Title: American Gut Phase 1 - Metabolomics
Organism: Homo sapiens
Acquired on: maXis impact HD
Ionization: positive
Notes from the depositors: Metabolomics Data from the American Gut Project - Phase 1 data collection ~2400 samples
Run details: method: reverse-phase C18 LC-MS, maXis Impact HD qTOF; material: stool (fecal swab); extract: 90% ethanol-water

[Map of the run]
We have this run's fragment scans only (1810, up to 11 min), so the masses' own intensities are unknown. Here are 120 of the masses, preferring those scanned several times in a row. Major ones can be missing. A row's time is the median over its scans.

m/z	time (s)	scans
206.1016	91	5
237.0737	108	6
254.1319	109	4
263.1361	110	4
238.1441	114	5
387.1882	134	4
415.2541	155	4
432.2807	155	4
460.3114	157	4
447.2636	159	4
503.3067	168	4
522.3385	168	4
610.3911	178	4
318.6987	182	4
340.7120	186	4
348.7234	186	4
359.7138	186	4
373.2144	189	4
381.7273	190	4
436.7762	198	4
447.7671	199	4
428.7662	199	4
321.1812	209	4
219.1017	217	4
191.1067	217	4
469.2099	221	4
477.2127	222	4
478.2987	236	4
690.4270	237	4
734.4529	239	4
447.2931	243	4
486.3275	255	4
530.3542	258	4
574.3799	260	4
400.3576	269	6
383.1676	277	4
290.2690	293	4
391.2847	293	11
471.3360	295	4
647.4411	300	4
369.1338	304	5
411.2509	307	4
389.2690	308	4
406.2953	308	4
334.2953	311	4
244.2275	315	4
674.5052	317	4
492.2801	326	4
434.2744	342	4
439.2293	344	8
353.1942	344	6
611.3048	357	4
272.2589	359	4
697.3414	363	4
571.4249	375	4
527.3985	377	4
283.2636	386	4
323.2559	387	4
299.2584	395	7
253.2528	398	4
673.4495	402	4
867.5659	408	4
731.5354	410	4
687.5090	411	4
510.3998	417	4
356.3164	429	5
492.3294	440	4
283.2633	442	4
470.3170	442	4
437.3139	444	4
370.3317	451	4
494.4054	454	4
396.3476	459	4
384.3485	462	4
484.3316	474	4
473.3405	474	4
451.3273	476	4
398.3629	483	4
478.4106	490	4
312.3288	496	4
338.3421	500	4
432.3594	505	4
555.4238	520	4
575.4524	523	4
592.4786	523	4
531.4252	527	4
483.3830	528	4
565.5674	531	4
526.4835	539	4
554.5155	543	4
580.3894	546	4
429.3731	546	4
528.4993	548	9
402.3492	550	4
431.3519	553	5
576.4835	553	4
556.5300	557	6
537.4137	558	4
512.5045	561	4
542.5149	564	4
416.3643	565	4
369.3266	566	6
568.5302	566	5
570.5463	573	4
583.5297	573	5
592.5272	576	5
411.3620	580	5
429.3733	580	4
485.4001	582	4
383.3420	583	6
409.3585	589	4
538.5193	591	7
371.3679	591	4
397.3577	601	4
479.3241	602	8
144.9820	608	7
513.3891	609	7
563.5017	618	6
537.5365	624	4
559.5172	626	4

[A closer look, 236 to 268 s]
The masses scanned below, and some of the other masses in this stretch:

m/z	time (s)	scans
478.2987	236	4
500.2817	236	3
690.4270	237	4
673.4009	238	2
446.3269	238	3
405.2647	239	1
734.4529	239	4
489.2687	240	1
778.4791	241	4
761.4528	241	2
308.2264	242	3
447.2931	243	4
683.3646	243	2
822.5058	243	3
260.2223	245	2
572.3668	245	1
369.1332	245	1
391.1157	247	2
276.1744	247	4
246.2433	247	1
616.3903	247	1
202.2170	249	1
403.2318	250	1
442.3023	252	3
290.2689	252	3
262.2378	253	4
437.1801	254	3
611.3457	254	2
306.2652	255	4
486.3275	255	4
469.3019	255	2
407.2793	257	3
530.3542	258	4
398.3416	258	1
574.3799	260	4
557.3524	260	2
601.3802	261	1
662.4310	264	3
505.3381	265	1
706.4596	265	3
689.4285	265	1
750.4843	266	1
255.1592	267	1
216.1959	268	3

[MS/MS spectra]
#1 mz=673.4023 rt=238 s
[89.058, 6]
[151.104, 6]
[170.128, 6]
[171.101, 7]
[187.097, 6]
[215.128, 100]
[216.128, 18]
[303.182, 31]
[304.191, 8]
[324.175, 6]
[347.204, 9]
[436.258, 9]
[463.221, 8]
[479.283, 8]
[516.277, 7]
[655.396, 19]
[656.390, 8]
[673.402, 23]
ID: Ion formula probably C31H61O15+. This scan alone may not settle the call.
Chance of each structure for C31H60O15 [M+H]+: 0.10 C#CCOCCOCCOCCOCCOCCOCCOCCOCCOCCOCCOCCOCCOCCOCCO | 0.90 none of these
Peaks: 673.402 = C31H61O15+ (precursor) | 479.283 = C23H43O10+ | 303.182 = C15H27O6+ | 215.128 = C11H19O4+ | 187.097 = C9H15O4+ | 171.101 = C9H15O3+

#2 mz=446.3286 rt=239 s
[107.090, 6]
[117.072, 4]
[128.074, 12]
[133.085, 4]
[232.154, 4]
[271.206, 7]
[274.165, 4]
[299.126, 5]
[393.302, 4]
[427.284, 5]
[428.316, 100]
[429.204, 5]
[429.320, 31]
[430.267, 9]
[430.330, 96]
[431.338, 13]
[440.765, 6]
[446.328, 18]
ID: Ion formula C27H44NO4+; adduct and structure open. This scan alone may not settle the call.

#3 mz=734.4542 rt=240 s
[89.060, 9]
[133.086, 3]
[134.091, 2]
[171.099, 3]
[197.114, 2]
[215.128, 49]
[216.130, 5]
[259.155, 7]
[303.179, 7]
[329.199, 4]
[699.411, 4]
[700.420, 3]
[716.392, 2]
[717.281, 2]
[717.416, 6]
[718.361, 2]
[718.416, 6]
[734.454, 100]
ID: C33H68NO16+; most likely C33H64O16 as [M+NH4]+. No structure assigned. This scan alone may not settle the call.
Chance of each structure for C33H64O16 [M+NH4]+: 0.16 O=C(O)CCCCCCCC(=O)OCCOCCOCCOCCOCCOCCOCCOCCOCCOCCOCCOCCO (in silico) | 0.84 none of these
Peaks: 734.454 = C33H68NO16+ (precursor) | 303.179 = C15H27O6+ | 259.155 = C13H23O5+ | 215.128 = C11H19O4+ | 133.086 = C6H13O3+ | 89.060 = C4H9O2+

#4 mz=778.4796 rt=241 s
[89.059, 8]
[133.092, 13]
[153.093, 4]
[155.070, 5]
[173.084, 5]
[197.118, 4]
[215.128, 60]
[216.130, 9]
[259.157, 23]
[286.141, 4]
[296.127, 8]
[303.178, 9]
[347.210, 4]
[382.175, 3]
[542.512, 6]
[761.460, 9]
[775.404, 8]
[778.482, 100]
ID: Ion formula C35H72NO17+; adduct and structure open. This scan alone may not settle the call.
Peaks: 778.482 = C35H72NO17+ (precursor) | 296.127 = C18H18NO3+ | 259.157 = C16H21NO2+• | 215.128 = C11H19O4+ | 197.118 = C11H17O3+ | 155.070 = C8H11O3+ | 89.059 = C4H9O2+

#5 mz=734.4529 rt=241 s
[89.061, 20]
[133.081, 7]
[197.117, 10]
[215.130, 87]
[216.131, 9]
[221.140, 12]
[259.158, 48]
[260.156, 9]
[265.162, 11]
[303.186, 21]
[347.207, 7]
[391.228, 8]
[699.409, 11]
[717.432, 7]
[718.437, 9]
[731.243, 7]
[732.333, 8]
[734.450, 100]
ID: Ion formula C33H68NO16+; adduct and structure open. This scan alone may not settle the call.
Peaks: 734.450 = C33H68NO16+ (precursor) | 391.228 = C26H31O3+ | 347.207 = C17H31O7+ | 260.156 = C20H20+• | 221.140 = C13H19NO2+• | 215.130 = C14H17NO+• | 197.117 = C11H17O3+ | 89.061 = C4H9O2+

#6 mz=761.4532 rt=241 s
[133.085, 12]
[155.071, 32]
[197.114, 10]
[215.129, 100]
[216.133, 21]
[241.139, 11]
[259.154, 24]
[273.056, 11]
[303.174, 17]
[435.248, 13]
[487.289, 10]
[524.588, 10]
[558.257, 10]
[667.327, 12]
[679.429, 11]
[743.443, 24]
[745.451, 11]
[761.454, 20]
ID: C35H69O17+; most likely C35H68O17 as [M+H]+. No structure assigned. This scan alone may not settle the call.
Chance of each structure for C35H68O17 [M+H]+: 0.15 O=C(O)CCCCCCCC(=O)OCCOCCOCCOCCOCCOCCOCCOCCOCCOCCOCCOCCOCCO (in silico) | 0.85 none of these
Peaks: 761.454 = C35H69O17+ (precursor) | 743.443 = C35H67O16+ (loss of H2O) | 679.429 = C34H63O13+ | 303.174 = C22H23O+ | 259.154 = C13H23O5+ | 215.129 = C11H19O4+

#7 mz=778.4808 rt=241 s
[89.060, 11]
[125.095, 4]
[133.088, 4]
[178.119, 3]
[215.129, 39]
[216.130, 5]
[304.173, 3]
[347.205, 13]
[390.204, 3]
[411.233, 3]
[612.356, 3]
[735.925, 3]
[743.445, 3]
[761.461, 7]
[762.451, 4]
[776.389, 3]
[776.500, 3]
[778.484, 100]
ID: Appears at about the same time as scan 6, and together they fit one molecule, C35H68O17, as [M+H]+ there and [M+NH4]+ here. So this ion is probably C35H72NO17+.
Chance of each structure for C35H68O17 [M+NH4]+: 0.16 O=C(O)CCCCCCCC(=O)OCCOCCOCCOCCOCCOCCOCCOCCOCCOCCOCCOCCOCCO (in silico) | 0.84 none of these
Peaks: 778.484 = C35H72NO17+ (precursor) | 762.451 = C34H68NO17+ (loss of CH4) | 743.445 = C35H67O16+ (loss of H2O + NH3) | 411.233 = C29H31O2+ | 347.205 = C17H31O7+ | 215.129 = C11H19O4+ | 89.060 = C4H9O2+

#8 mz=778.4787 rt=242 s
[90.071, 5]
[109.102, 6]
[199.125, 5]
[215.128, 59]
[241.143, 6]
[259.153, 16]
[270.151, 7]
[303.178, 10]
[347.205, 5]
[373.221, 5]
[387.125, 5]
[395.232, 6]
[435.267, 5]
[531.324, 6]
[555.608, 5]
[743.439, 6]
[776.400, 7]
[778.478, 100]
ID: Appears at about the same time as scan 6, and together they fit one molecule, C35H68O17, as [M+H]+ there and [M+NH4]+ here. That would make the ion C35H72NO17+.
Chance of each structure for C35H68O17 [M+NH4]+: 0.17 O=C(O)CCCCCCCC(=O)OCCOCCOCCOCCOCCOCCOCCOCCOCCOCCOCCOCCOCCO (in silico) | 0.83 none of these
Peaks: 778.478 = C35H72NO17+ (precursor) | 743.439 = C35H67O16+ (loss of H2O + NH3) | 395.232 = C21H33NO6+• | 373.221 = C19H33O7+ | 347.205 = C17H31O7+ | 259.153 = C13H23O5+ | 241.143 = C13H21O4+ | 215.128 = C11H19O4+ | 109.102 = C8H13+

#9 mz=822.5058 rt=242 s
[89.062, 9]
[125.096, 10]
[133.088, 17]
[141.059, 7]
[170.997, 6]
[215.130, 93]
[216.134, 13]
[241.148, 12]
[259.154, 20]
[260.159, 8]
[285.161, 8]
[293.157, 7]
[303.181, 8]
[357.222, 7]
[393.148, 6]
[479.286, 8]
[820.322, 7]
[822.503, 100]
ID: Ion formula probably C37H76NO18+. This scan alone may not settle the call.
Peaks: 822.503 = C37H76NO18+ (precursor) | 393.148 = C27H21O3+ | 357.222 = C26H29O+ | 303.181 = C15H27O6+ | 259.154 = C13H23O5+ | 215.130 = C14H17NO+• | 125.096 = C8H13O+

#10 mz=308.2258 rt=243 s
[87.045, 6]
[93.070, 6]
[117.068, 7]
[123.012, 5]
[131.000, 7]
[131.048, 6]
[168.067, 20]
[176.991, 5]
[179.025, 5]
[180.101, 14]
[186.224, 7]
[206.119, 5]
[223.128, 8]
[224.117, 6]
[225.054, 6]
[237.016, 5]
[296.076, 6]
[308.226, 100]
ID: Ion formula probably C15H34NO3S+.

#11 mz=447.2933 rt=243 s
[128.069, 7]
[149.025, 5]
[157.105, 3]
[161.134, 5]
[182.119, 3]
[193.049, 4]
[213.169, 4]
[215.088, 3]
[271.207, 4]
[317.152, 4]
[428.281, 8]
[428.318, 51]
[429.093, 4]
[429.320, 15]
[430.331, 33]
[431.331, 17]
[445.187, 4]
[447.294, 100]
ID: Ion formula probably C21H44NaO8+. This ion alone may not settle the call. Some main peaks are unassigned, so the spectrum may be mixed.

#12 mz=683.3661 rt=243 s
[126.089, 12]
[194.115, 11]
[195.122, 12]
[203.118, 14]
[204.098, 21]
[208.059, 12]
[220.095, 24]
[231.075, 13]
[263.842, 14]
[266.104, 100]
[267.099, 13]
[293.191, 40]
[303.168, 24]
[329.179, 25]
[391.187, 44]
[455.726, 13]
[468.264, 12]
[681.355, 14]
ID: No confident match or formula.

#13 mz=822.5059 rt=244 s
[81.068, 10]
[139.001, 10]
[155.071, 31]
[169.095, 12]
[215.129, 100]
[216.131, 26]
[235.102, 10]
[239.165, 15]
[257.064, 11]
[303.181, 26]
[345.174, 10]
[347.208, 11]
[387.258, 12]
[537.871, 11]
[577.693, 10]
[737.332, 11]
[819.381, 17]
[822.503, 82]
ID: C37H76NO18+; most likely C37H72O18 as [M+NH4]+. No structure assigned. This scan alone may not settle the call.
Chance of each structure for C37H72O18 [M+NH4]+: 0.16 O=C(O)CCCCCCCC(=O)OCCOCCOCCOCCOCCOCCOCCOCCOCCOCCOCCOCCOCCOCCO (in silico) | 0.84 none of these
Peaks: 822.503 = C37H76NO18+ (precursor) | 387.258 = C27H33NO+• | 347.208 = C17H31O7+ | 345.174 = C13H29O10+ | 303.181 = C15H27O6+ | 239.165 = C14H23O3+ | 215.129 = C11H19O4+ | 155.071 = C8H11O3+

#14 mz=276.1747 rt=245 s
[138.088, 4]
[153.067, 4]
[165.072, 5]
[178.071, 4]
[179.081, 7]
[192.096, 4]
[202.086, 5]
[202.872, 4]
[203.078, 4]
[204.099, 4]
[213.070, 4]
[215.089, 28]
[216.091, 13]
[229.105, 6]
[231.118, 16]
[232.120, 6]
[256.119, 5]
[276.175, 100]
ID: Ion formula C20H22N+; adduct and structure open.

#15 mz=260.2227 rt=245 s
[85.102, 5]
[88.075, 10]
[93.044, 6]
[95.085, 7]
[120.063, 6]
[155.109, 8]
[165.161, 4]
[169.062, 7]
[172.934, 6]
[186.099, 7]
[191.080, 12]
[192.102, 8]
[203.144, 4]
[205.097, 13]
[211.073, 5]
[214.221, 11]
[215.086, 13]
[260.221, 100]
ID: Ion formula probably C14H30NO3+. This scan alone may not settle the call.

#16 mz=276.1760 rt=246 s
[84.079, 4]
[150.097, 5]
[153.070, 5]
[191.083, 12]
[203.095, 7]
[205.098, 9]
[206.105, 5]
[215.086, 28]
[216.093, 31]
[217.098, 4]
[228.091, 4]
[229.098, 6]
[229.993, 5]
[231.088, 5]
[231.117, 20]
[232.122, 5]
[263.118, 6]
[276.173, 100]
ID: Ion formula C20H22N+; adduct and structure open. This scan alone may not settle the call.

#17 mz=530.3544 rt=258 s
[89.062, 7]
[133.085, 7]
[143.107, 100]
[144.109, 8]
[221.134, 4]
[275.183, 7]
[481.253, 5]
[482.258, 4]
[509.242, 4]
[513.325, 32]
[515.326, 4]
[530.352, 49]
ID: C24H52NO11+; most likely C24H48O11 as [M+NH4]+. No structure assigned. Likely class: Fatty Acyls. This scan alone may not settle the call.
Chance of each structure for C24H48O11 [M+NH4]+: 0.39 CCCCCC(=O)OCCOCCOCCOCCOCCOCCOCCOCCOCCO | 0.06 CCC(C)CC(=O)OCCOCCOCCOCCOCCOCCOCCOCCOCCO (in silico) | 0.55 none of these
Peaks: 530.352 = C24H52NO11+ (precursor) | 513.325 = C24H49O11+ (loss of NH3) | 221.134 = C17H17+ | 143.107 = C8H15O2+

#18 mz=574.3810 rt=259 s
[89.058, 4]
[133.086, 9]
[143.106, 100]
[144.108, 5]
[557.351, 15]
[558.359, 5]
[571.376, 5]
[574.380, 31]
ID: [M+NH4]+ of C26H52O12; best candidate, uncertain: CCCCCC(=O)OCCOCCOCCOCCOCCOCCOCCOCCOCCOCCO. Likely class: Fatty Acyls.
Chance of each structure for C26H52O12 [M+NH4]+: 0.66 CCCCCC(=O)OCCOCCOCCOCCOCCOCCOCCOCCOCCOCCO | 0.04 CCC(C)(C)C(=O)OCCOCCOCCOCCOCCOCCOCCOCCOCCOCCO | 0.30 none of these
Peaks: 557.351 = C26H53O12+ (loss of NH3) | 143.106 = C8H15O2+ | 133.086 = C6H13O3+

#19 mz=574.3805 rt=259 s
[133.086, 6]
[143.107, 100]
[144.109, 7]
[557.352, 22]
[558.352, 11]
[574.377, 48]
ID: [M+NH4]+ of C26H52O12; best candidate, uncertain: CCCCCC(=O)OCCOCCOCCOCCOCCOCCOCCOCCOCCOCCO. Likely class: Fatty Acyls.
Chance of each structure for C26H52O12 [M+NH4]+: 0.67 CCCCCC(=O)OCCOCCOCCOCCOCCOCCOCCOCCOCCOCCO | 0.04 CCC(C)(C)C(=O)OCCOCCOCCOCCOCCOCCOCCOCCOCCOCCO | 0.29 none of these
Peaks: 574.377 = C26H56NO12+ (precursor) | 558.352 = C25H52NO12+ (loss of CH4) | 557.352 = C26H53O12+ (loss of NH3) | 143.107 = C8H15O2+ | 133.086 = C6H13O3+

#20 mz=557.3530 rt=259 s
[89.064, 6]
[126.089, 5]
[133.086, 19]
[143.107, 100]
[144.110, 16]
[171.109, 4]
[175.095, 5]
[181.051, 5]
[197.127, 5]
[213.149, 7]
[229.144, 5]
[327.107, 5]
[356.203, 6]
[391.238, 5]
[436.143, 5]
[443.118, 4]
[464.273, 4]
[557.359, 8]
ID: Comes out with scan 18, and together they fit one molecule, C26H52O12, as [M+NH4]+ there and [M+H]+ here. That would make the ion C26H53O12+.
Peaks: 557.359 = C26H53O12+ (precursor) | 229.144 = C12H21O4+ | 213.149 = C12H21O3+ | 175.095 = C8H15O4+ | 143.107 = C8H15O2+ | 133.086 = C6H13O3+

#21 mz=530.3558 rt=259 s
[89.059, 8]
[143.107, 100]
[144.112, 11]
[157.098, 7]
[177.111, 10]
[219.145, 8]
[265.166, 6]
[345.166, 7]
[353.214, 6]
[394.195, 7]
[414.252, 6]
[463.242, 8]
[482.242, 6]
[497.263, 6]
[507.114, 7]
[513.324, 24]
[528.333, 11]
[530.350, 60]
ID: By mass alone: 143.107 C8H15O2+, 89.059 C4H9O2+.

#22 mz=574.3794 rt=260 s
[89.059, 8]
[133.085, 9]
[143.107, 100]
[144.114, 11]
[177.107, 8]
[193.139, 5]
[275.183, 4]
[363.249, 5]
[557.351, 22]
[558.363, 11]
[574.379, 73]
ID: [M+NH4]+ of C26H52O12; best candidate, uncertain: CCCCCC(=O)OCCOCCOCCOCCOCCOCCOCCOCCOCCOCCO. Likely class: Fatty Acyls.
Chance of each structure for C26H52O12 [M+NH4]+: 0.67 CCCCCC(=O)OCCOCCOCCOCCOCCOCCOCCOCCOCCOCCO | 0.04 CCC(C)(C)C(=O)OCCOCCOCCOCCOCCOCCOCCOCCOCCOCCO | 0.29 none of these
Peaks: 574.379 = C26H56NO12+ (precursor) | 557.351 = C26H53O12+ (loss of NH3) | 143.107 = C8H15O2+ | 133.085 = C6H13O3+ | 89.059 = C4H9O2+

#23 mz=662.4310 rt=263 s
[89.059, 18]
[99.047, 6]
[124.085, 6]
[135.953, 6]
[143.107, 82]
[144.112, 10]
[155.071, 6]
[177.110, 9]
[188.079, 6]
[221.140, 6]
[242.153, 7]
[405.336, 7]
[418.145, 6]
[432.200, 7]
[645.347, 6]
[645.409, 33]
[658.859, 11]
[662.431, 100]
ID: Ion formula C30H64NO14+; adduct and structure open. This scan alone may not settle the call.
Peaks: 662.431 = C30H64NO14+ (precursor) | 645.409 = C30H61O14+ (loss of NH3) | 242.153 = C16H20NO+ | 155.071 = C8H11O3+ | 143.107 = C8H15O2+ | 89.059 = C4H9O2+

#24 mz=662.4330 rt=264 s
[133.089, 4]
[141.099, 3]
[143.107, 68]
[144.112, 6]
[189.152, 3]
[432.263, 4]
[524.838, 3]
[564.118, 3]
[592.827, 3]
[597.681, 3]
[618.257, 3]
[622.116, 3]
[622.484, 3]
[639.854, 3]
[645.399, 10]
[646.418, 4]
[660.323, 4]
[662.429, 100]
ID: Ion formula C30H64NO14+; adduct and structure open. This scan alone may not settle the call.
Peaks: 662.429 = C30H64NO14+ (precursor) | 143.107 = C8H15O2+

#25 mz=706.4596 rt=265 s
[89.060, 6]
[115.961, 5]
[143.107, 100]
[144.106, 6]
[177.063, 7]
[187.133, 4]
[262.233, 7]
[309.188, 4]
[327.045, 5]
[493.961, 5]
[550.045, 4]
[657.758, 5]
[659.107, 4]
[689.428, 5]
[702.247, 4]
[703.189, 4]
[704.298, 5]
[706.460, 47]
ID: Ion formula probably C32H68NO15+. This scan alone may not settle the call.
Peaks: 706.460 = C32H68NO15+ (precursor) | 689.428 = C32H65O15+ (loss of NH3) | 187.133 = C10H19O3+ | 143.107 = C8H15O2+ | 89.060 = C4H9O2+

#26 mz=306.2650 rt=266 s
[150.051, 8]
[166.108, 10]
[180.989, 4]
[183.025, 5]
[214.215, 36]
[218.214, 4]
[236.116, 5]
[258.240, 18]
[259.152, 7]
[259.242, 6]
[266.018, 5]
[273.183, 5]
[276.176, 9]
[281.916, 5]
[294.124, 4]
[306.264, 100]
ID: Ion formula probably C16H36NO4+. This scan alone may not settle the call.

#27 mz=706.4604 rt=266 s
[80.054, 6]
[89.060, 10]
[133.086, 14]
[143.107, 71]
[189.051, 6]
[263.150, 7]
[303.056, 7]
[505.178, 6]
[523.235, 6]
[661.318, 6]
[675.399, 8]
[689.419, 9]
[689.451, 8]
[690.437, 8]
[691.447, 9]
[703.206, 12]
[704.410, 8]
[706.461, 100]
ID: Ion formula probably C32H68NO15+. This scan alone may not settle the call.
Peaks: 706.461 = C32H68NO15+ (precursor) | 303.056 = C8H15O12+ | 263.150 = C12H23O6+ | 143.107 = C8H15O2+ | 133.086 = C6H13O3+ | 89.060 = C4H9O2+

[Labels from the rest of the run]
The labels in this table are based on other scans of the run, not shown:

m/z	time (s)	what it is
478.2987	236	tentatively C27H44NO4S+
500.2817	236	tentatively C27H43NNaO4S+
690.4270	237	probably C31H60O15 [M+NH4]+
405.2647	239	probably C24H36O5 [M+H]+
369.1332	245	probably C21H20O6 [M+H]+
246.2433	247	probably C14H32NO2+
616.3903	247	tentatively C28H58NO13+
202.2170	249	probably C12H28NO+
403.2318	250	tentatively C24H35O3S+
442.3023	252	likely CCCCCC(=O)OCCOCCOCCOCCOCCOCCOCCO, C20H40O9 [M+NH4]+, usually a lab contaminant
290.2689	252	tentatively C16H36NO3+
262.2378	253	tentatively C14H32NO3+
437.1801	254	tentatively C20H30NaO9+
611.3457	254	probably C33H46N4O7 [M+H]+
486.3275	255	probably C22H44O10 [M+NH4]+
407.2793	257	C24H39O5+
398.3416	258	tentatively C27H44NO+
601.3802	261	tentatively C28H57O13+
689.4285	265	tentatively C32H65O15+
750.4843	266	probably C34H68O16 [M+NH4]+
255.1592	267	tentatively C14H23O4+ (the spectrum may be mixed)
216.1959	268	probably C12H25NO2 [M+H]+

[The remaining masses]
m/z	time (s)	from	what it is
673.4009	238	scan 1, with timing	probably [M+H]+ of the molecule that gives 690.4270 (C31H60O15)
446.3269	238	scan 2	probably C27H44NO4+
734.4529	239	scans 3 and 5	probably C33H64O16 [M+NH4]+
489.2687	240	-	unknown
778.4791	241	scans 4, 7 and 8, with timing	probably [M+NH4]+ of the molecule that gives 761.4528 (C35H68O17)
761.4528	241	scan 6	probably C35H68O17 [M+H]+
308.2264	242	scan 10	tentatively C15H34NO3S+
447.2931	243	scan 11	tentatively C21H44NaO8+ (the spectrum may be mixed)
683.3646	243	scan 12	unknown
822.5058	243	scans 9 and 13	probably C37H72O18 [M+NH4]+
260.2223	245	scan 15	tentatively C14H30NO3+
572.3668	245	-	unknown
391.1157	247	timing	probably [M+Na]+ of the molecule that gives 369.1332 (C21H20O6)
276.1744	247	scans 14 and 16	probably C20H22N+
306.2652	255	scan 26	tentatively C16H36NO4+
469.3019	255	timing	probably [M+H]+ of the molecule that gives 486.3275 (C22H44O10)
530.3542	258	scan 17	probably C24H48O11 [M+NH4]+
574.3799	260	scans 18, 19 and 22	tentatively CCCCCC(=O)OCCOCCOCCOCCOCCOCCOCCOCCOCCOCCO, C26H52O12 [M+NH4]+, usually a lab contaminant
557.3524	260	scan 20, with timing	probably [M+H]+ of the molecule that gives 574.3799 (tentatively CCCCCC(=O)OCCOCCOCCOCCOCCOCCOCCOCCOCCOCCO), usually a lab contaminant
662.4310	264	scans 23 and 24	probably C30H64NO14+
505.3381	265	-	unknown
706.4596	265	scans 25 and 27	tentatively C32H68NO15+

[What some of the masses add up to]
- At 237 s, 2 masses probably come from one molecule, C31H60O15: 690.4270 [M+NH4]+ and 673.4009 [M+H]+.
- At 241 s, 2 masses probably come from one molecule, C35H68O17: 761.4528 [M+H]+ and 778.4791 [M+NH4]+.
- At 245 s, 2 masses probably come from one molecule, C21H20O6: 369.1332 [M+H]+ and 391.1157 [M+Na]+.
- At 255 s, 2 masses probably come from one molecule, C22H44O10: 486.3275 [M+NH4]+ and 469.3019 [M+H]+.
- At 260 s, 2 masses probably come from one molecule, tentatively CCCCCC(=O)OCCOCCOCCOCCOCCOCCOCCOCCOCCOCCO (C26H52O12), usually a lab contaminant: 574.3799 [M+NH4]+ and 557.3524 [M+H]+.